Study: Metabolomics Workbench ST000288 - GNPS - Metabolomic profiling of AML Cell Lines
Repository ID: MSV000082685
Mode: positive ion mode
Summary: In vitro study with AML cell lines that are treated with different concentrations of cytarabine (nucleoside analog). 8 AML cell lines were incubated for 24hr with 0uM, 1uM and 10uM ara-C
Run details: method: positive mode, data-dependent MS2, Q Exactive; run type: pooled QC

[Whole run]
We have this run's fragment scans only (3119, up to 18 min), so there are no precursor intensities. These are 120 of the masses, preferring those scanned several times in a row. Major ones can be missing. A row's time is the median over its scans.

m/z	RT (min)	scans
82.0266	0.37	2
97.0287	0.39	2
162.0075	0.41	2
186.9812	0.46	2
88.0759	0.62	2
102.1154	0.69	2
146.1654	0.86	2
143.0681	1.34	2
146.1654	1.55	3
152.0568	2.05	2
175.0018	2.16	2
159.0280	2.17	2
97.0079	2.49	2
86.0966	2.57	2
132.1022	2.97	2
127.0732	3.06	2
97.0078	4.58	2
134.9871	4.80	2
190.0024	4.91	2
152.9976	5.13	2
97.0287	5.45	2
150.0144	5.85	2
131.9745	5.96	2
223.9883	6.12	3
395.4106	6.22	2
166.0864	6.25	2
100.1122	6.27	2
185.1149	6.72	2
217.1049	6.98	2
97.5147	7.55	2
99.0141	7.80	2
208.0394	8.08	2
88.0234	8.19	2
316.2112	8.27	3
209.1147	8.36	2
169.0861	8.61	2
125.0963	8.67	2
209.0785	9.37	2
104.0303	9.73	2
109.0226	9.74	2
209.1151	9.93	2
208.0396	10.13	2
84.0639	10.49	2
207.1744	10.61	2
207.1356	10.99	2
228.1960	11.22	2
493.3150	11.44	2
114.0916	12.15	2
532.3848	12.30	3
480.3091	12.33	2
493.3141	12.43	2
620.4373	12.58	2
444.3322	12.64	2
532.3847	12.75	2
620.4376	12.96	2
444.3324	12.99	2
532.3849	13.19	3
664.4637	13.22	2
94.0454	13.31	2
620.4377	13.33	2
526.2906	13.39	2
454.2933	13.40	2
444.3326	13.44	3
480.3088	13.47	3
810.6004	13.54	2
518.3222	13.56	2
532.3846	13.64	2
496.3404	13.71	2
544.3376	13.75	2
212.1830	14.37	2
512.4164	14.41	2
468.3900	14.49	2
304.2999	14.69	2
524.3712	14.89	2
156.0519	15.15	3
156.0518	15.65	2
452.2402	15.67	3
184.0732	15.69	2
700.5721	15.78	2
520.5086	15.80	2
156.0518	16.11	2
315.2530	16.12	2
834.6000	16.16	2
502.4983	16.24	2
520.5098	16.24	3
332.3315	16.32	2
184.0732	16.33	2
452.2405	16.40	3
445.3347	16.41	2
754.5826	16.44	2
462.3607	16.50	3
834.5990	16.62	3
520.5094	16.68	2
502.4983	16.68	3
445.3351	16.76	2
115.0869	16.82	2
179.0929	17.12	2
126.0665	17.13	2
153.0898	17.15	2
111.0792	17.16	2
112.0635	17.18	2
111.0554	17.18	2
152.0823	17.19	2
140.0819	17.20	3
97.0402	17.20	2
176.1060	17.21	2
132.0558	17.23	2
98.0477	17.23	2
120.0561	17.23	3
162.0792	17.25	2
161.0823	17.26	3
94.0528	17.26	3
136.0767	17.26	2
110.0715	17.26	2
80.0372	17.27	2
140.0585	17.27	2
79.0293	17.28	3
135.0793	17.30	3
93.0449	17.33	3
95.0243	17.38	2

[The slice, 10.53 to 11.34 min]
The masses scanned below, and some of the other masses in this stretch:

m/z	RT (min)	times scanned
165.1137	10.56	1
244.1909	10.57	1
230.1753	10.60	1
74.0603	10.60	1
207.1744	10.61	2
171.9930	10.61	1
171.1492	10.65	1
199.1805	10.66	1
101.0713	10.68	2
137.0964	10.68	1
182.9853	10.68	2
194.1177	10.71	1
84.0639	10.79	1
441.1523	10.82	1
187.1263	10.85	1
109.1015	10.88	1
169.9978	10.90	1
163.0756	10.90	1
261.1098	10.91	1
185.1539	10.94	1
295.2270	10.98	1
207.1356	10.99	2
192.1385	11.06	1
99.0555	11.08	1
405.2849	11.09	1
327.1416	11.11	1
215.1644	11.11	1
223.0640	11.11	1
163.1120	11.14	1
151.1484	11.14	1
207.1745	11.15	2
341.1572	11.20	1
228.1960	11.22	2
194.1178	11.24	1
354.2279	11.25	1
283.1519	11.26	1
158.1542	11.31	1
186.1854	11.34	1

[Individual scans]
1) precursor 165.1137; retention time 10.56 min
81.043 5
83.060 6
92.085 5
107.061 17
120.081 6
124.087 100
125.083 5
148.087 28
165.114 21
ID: Composition C8H13N4+; not identified further.
Assigned peaks:
  m/z 165.114 C8H13N4+ (precursor)
  m/z 148.087 C8H10N3+ (loss of NH3)
  m/z 125.083 C5H9N4+ (loss of C3H4)
  m/z 124.087 C6H10N3+ (loss of C2H3N)
  m/z 107.061 C6H7N2+ (loss of C2H6N2)
  m/z 83.060 C4H7N2+ (loss of C4H6N2)

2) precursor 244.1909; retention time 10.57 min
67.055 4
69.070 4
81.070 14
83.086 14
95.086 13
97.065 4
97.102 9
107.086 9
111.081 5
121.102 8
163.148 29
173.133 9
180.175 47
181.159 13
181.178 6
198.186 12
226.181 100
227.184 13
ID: Ion C13H26NO3+, likely [M+H]+ of C13H25NO3; structure open. Class: Fatty Acyls.
Assigned peaks:
  m/z 226.181 C13H24NO2+ (loss of H2O)
  m/z 198.186 C12H24NO+ (loss of CH2O2)
  m/z 181.159 C12H21O+ (loss of CH5NO2)
  m/z 180.175 C12H22N+ (loss of CH2O2 + H2O)
  m/z 173.133 C13H17+
  m/z 163.148 C12H19+
  m/z 121.102 C9H13+
  m/z 111.081 C7H11O+
  m/z 107.086 C8H11+
  m/z 97.102 C7H13+
  m/z 97.065 C6H9O+
  m/z 95.086 C7H11+
  m/z 83.086 C6H11+
  m/z 81.070 C6H9+
  m/z 69.070 C5H9+
  m/z 67.055 C5H7+
Ranked candidates for C13H25NO3 [M+H]+:
  13-amino-13-oxotridecanoic acid, NC(=O)CCCCCCCCCCCC(=O)O (in silico) 0.21
  none of these 0.79

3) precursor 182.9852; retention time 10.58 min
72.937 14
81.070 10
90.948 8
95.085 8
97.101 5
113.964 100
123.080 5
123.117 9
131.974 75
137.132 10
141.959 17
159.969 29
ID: Reads as inorganic or metal-containing ion.

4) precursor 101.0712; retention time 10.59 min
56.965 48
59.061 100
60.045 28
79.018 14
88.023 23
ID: Best ion formula, uncertain: C4H9N2O+. This spectrum alone may not be enough to confirm it.
Assigned peaks:
  m/z 60.045 C2H6NO+ (loss of C2H3N)
  m/z 59.061 C2H7N2+ (loss of C2H2O)
Ranked candidates for C4H8N2O [M+H]+:
  N-(1-aminoethenyl)acetamide, C=C(N)NC(C)=O 0.12
  N-(methyliminomethyl)acetamide, CN=CNC(C)=O 0.05
  none of these 0.83

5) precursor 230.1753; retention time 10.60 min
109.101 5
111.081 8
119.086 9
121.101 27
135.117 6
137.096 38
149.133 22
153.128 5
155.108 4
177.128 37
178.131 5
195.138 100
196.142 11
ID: Ion C12H24NO3+, likely [M+NH4]+ of C12H20O3; structure open. Class: Lactones.
Assigned peaks:
  m/z 195.138 C12H19O2+ (loss of H2O + NH3)
  m/z 177.128 C12H17O+ (loss of 2 H2O + NH3)
  m/z 155.108 C9H15O2+ (loss of C3H9NO)
  m/z 153.128 C10H17O+ (loss of C2H7NO2)
  m/z 149.133 C11H17+
  m/z 137.096 C9H13O+
  m/z 135.117 C10H15+
  m/z 121.101 C9H13+
  m/z 119.086 C9H11+
  m/z 111.081 C7H11O+
  m/z 109.101 C8H13+

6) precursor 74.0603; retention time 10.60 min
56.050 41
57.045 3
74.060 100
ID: Ion C3H8NO+, likely [M+H]+ of C3H7NO; structure open.
Assigned peaks:
  m/z 74.060 C3H8NO+ (precursor)
  m/z 56.050 C3H6N+ (loss of H2O)
Ranked candidates for C3H7NO [M+H]+:
  Aminoacetone, CC(=O)CN 0.24
  Acetone oxime, CC(C)=NO 0.06
  N-Methylacetamide, CNC(C)=O 0.03
  3-Aminopropanal, NCCC=O 0.03
  none of these 0.64

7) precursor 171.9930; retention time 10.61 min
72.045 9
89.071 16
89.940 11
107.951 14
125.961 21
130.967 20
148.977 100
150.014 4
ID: Reads as inorganic or metal-containing ion.

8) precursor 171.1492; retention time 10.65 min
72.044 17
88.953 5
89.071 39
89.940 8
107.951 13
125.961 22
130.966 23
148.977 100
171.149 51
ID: Best ion formula, uncertain: C9H19N2O+. Some main peaks are unassigned, so the spectrum may be mixed.

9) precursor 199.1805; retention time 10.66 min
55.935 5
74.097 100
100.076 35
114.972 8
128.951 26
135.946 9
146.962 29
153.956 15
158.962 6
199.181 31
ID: Ion C11H23N2O+, likely [M+H]+ of C11H22N2O; structure open. Class: Organic carbonic acids and derivatives.
Assigned peaks:
  m/z 199.181 C11H23N2O+ (precursor)
  m/z 100.076 C5H10NO+ (loss of C6H13N)
  m/z 74.097 C4H12N+
Ranked candidates for C11H22N2O [M+H]+:
  3-cyclohexyl-1,1-diethylurea, CCN(CC)C(=O)NC1CCCCC1 0.18
  none of these 0.82

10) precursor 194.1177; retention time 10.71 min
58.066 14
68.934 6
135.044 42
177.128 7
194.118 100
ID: Ion C11H16NO2+, likely [M+H]+ of C11H15NO2; structure open.
Assigned peaks:
  m/z 194.118 C11H16NO2+ (precursor)
  m/z 135.044 C8H7O2+ (loss of C3H9N)
  m/z 58.066 C3H8N+
Ranked candidates for C11H15NO2 [M+H]+:
  1,3-Benzodioxolylbutanamine, CCC(N)Cc1ccc2c(c1)OCO2 0.22
  3-[[ethyl(methyl)amino]methyl]benzoic acid, CCN(C)Cc1cccc(C(=O)O)c1 0.04
  CNC(C)Cc1cccc(C(=O)O)c1 (in silico) 0.03
  none of these 0.71

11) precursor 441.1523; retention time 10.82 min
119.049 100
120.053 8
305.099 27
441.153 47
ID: Ion C22H26NaO8+, likely [M+Na]+ of C22H26O8; structure open. Class: Benzene and substituted derivatives.
Assigned peaks:
  m/z 441.153 C22H26NaO8+ (precursor)
  m/z 305.099 C14H18NaO6+
  m/z 119.049 C8H7O+

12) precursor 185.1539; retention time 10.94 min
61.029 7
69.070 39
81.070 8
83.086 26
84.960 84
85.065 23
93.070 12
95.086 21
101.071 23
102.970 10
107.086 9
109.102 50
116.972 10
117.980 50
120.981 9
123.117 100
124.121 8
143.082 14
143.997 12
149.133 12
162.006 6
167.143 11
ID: Ion C11H21O2+, likely [M+H]+ of C11H20O2; structure open.
Assigned peaks:
  m/z 167.143 C11H19O+ (loss of H2O)
  m/z 149.133 C11H17+ (loss of 2 H2O)
  m/z 123.117 C9H15+ (loss of C2H6O2)
  m/z 109.102 C8H13+ (loss of C3H8O2)
  m/z 107.086 C8H11+
  m/z 95.086 C7H11+ (loss of C4H10O2)
  m/z 93.070 C7H9+
  m/z 85.065 C5H9O+
  m/z 83.086 C6H11+
  m/z 81.070 C6H9+
  m/z 69.070 C5H9+
  m/z 61.029 C2H5O2+
Ranked candidates for C11H20O2 [M+H]+:
  delta-Undecalactone, CCCCCCC1CCCC(=O)O1 0.06
  1-(2-hydroxy-2,6,6-trimethylcyclohexyl)ethanone, CC(=O)C1C(C)(C)CCCC1(C)O 0.05
  none of these 0.89

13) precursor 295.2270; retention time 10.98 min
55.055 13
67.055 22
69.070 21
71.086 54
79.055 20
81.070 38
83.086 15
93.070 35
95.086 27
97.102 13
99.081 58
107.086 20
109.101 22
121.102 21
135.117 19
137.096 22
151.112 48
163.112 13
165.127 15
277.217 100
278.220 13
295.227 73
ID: Composition C18H31O3+; not identified further.
Assigned peaks:
  m/z 295.227 C18H31O3+ (precursor)
  m/z 277.217 C18H29O2+ (loss of H2O)
  m/z 165.127 C11H17O+
  m/z 163.112 C11H15O+
  m/z 151.112 C10H15O+
  m/z 137.096 C9H13O+
  m/z 135.117 C10H15+
  m/z 121.102 C9H13+
  m/z 109.101 C8H13+
  m/z 107.086 C8H11+
  m/z 99.081 C6H11O+
  m/z 97.102 C7H13+
  m/z 95.086 C7H11+
  m/z 93.070 C7H9+
  m/z 83.086 C6H11+
  m/z 81.070 C6H9+
  m/z 79.055 C6H7+
  m/z 71.086 C5H11+
  m/z 69.070 C5H9+
  m/z 67.055 C5H7+
  m/z 55.055 C4H7+

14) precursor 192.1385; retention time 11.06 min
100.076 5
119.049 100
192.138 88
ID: Composition C12H18NO+; not identified further. Class: Benzene and substituted derivatives.
Assigned peaks:
  m/z 192.138 C12H18NO+ (precursor)
  m/z 119.049 C8H7O+ (loss of C4H11N)
  m/z 100.076 C5H10NO+ (loss of C7H8)

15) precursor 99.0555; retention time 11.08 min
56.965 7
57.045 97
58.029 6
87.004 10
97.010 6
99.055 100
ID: Ion C4H7N2O+, likely [M+H]+ of C4H6N2O; structure open.
Assigned peaks:
  m/z 99.055 C4H7N2O+ (precursor)
  m/z 58.029 C2H4NO+ (loss of C2H3N)
  m/z 57.045 C2H5N2+ (loss of C2H2O)
Ranked candidates for C4H6N2O [M+H]+:
  3,5-dimethyl-1,2,4-oxadiazole, Cc1noc(C)n1 0.11
  none of these 0.89

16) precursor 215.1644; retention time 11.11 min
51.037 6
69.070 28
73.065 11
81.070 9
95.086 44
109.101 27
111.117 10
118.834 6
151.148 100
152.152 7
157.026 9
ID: Ion C12H23O3+, likely [M+H]+ of C12H22O3; structure open.
Assigned peaks:
  m/z 151.148 C11H19+ (loss of CH2O2 + H2O)
  m/z 111.117 C8H15+
  m/z 109.101 C8H13+
  m/z 95.086 C7H11+
  m/z 81.070 C6H9+
  m/z 73.065 C4H9O+
  m/z 69.070 C5H9+

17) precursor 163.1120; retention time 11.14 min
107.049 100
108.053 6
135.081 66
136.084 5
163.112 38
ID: Composition C11H15O+; not identified further.
Assigned peaks:
  m/z 163.112 C11H15O+ (precursor)
  m/z 135.081 C9H11O+ (loss of C2H4)
  m/z 107.049 C7H7O+ (loss of C4H8)
Ranked candidates for C11H16O2 [M+H-H2O]+:
  1-(4-ethoxyphenyl)propan-1-ol, CCOc1ccc(C(O)CC)cc1 0.18
  none of these 0.82

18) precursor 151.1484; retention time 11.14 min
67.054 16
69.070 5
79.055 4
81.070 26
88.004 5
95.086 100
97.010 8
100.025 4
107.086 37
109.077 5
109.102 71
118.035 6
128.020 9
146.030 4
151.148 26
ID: Composition C11H19+; not identified further.
Assigned peaks:
  m/z 151.148 C11H19+ (precursor)
  m/z 109.102 C8H13+ (loss of C3H6)
  m/z 107.086 C8H11+ (loss of C3H8)
  m/z 95.086 C7H11+ (loss of C4H8)
  m/z 81.070 C6H9+ (loss of C5H10)
  m/z 79.055 C6H7+ (loss of C5H12)
  m/z 69.070 C5H9+ (loss of C6H10)
  m/z 67.054 C5H7+ (loss of C6H12)

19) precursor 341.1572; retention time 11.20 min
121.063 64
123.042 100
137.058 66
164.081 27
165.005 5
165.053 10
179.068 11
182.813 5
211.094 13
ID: Best ion formula, uncertain: C15H26NaO7+.
Assigned peaks:
  m/z 211.094 C9H16NaO4+
  m/z 179.068 C8H12NaO3+
  m/z 165.053 C7H10NaO3+
  m/z 137.058 C6H10NaO2+
  m/z 123.042 C5H8NaO2+
  m/z 121.063 C6H10NaO+

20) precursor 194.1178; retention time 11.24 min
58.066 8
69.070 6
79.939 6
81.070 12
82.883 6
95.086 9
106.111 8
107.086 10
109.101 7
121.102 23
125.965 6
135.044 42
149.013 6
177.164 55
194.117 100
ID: Ion C11H16NO2+, likely [M+H]+ of C11H15NO2; structure open.
Assigned peaks:
  m/z 194.117 C11H16NO2+ (precursor)
  m/z 135.044 C8H7O2+ (loss of C3H9N)
  m/z 121.102 C9H13+ (loss of C2H3NO2)
  m/z 109.101 C8H13+ (loss of C3H3NO2)
  m/z 107.086 C8H11+ (loss of C3H5NO2)
  m/z 95.086 C7H11+ (loss of C4H5NO2)
  m/z 81.070 C6H9+
  m/z 69.070 C5H9+
  m/z 58.066 C3H8N+

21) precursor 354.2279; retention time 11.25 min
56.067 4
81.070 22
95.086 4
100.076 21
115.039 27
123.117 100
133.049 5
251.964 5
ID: Best ion formula, uncertain: C19H32NO5+.
Assigned peaks:
  m/z 133.049 C5H9O4+
  m/z 123.117 C9H15+
  m/z 115.039 C5H7O3+
  m/z 100.076 C5H10NO+
  m/z 95.086 C7H11+
  m/z 81.070 C6H9+

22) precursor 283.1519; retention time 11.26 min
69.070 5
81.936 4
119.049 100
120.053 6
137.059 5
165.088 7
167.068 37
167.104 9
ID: Unassigned.

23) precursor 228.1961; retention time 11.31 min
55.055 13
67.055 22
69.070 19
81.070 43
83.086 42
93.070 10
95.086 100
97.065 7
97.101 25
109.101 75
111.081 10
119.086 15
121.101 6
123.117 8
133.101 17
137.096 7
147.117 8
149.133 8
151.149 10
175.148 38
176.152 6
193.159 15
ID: Composition C13H26NO2+; not identified further. Class: Fatty Acyls.
Assigned peaks:
  m/z 193.159 C13H21O+ (loss of H2O + NH3)
  m/z 175.148 C13H19+ (loss of 2 H2O + NH3)
  m/z 151.149 C11H19+ (loss of C2H7NO2)
  m/z 149.133 C11H17+
  m/z 147.117 C11H15+
  m/z 133.101 C10H13+
  m/z 123.117 C9H15+
  m/z 121.101 C9H13+
  m/z 119.086 C9H11+
  m/z 111.081 C7H11O+
  m/z 109.101 C8H13+
  m/z 97.101 C7H13+
  m/z 97.065 C6H9O+
  m/z 95.086 C7H11+
  m/z 93.070 C7H9+
  m/z 83.086 C6H11+
  m/z 81.070 C6H9+
  m/z 69.070 C5H9+
  m/z 67.055 C5H7+
  m/z 55.055 C4H7+

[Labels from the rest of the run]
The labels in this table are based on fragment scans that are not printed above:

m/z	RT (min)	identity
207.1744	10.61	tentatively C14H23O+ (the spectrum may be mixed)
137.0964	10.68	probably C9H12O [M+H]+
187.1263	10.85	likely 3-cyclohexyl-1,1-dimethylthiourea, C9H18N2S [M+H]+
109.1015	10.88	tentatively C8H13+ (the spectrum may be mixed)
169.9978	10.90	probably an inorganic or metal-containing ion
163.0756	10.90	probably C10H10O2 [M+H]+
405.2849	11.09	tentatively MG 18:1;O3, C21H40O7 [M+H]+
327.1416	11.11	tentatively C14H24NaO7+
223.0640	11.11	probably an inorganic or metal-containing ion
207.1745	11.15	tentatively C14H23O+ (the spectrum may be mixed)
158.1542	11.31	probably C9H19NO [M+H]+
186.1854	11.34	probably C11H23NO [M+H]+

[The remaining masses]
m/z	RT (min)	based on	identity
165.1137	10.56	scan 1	C8H13N4+
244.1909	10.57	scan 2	probably C13H25NO3 [M+H]+
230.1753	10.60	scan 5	probably C12H20O3 [M+NH4]+
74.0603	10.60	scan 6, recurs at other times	probably C3H7NO [M+H]+ (perhaps background, or a peak's tail)
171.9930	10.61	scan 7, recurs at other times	probably an inorganic or metal-containing ion (perhaps background, or a peak's tail)
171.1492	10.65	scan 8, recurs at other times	tentatively C9H19N2O+ (the spectrum may be mixed) (perhaps background, or a peak's tail)
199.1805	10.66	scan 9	probably C11H22N2O [M+H]+
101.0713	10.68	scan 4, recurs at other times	tentatively C4H9N2O+ (perhaps background, or a peak's tail)
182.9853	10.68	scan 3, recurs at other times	probably an inorganic or metal-containing ion (perhaps background, or a peak's tail)
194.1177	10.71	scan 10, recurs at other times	probably C11H15NO2 [M+H]+ (perhaps background, or a peak's tail)
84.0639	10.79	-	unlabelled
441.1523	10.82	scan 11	probably C22H26O8 [M+Na]+
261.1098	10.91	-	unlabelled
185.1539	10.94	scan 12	probably C11H20O2 [M+H]+
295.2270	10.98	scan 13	C18H31O3+
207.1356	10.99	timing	probably [M+Na]+ of the molecule that gives 185.1539 (C11H20O2)
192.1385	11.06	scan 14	C12H18NO+
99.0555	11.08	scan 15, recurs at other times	probably C4H6N2O [M+H]+ (perhaps background, or a peak's tail)
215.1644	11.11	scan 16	probably C12H22O3 [M+H]+
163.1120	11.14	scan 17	C11H15O+
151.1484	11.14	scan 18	C11H19+
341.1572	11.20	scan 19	tentatively C15H26NaO7+
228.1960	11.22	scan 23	C13H26NO2+
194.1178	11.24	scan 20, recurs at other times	probably C11H15NO2 [M+H]+ (perhaps background, or a peak's tail)
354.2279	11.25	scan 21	tentatively C19H32NO5+
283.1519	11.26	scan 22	unlabelled

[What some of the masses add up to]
- At 10.94 min, 2 masses probably come from one molecule, C11H20O2: 185.1539 [M+H]+ and 207.1356 [M+Na]+.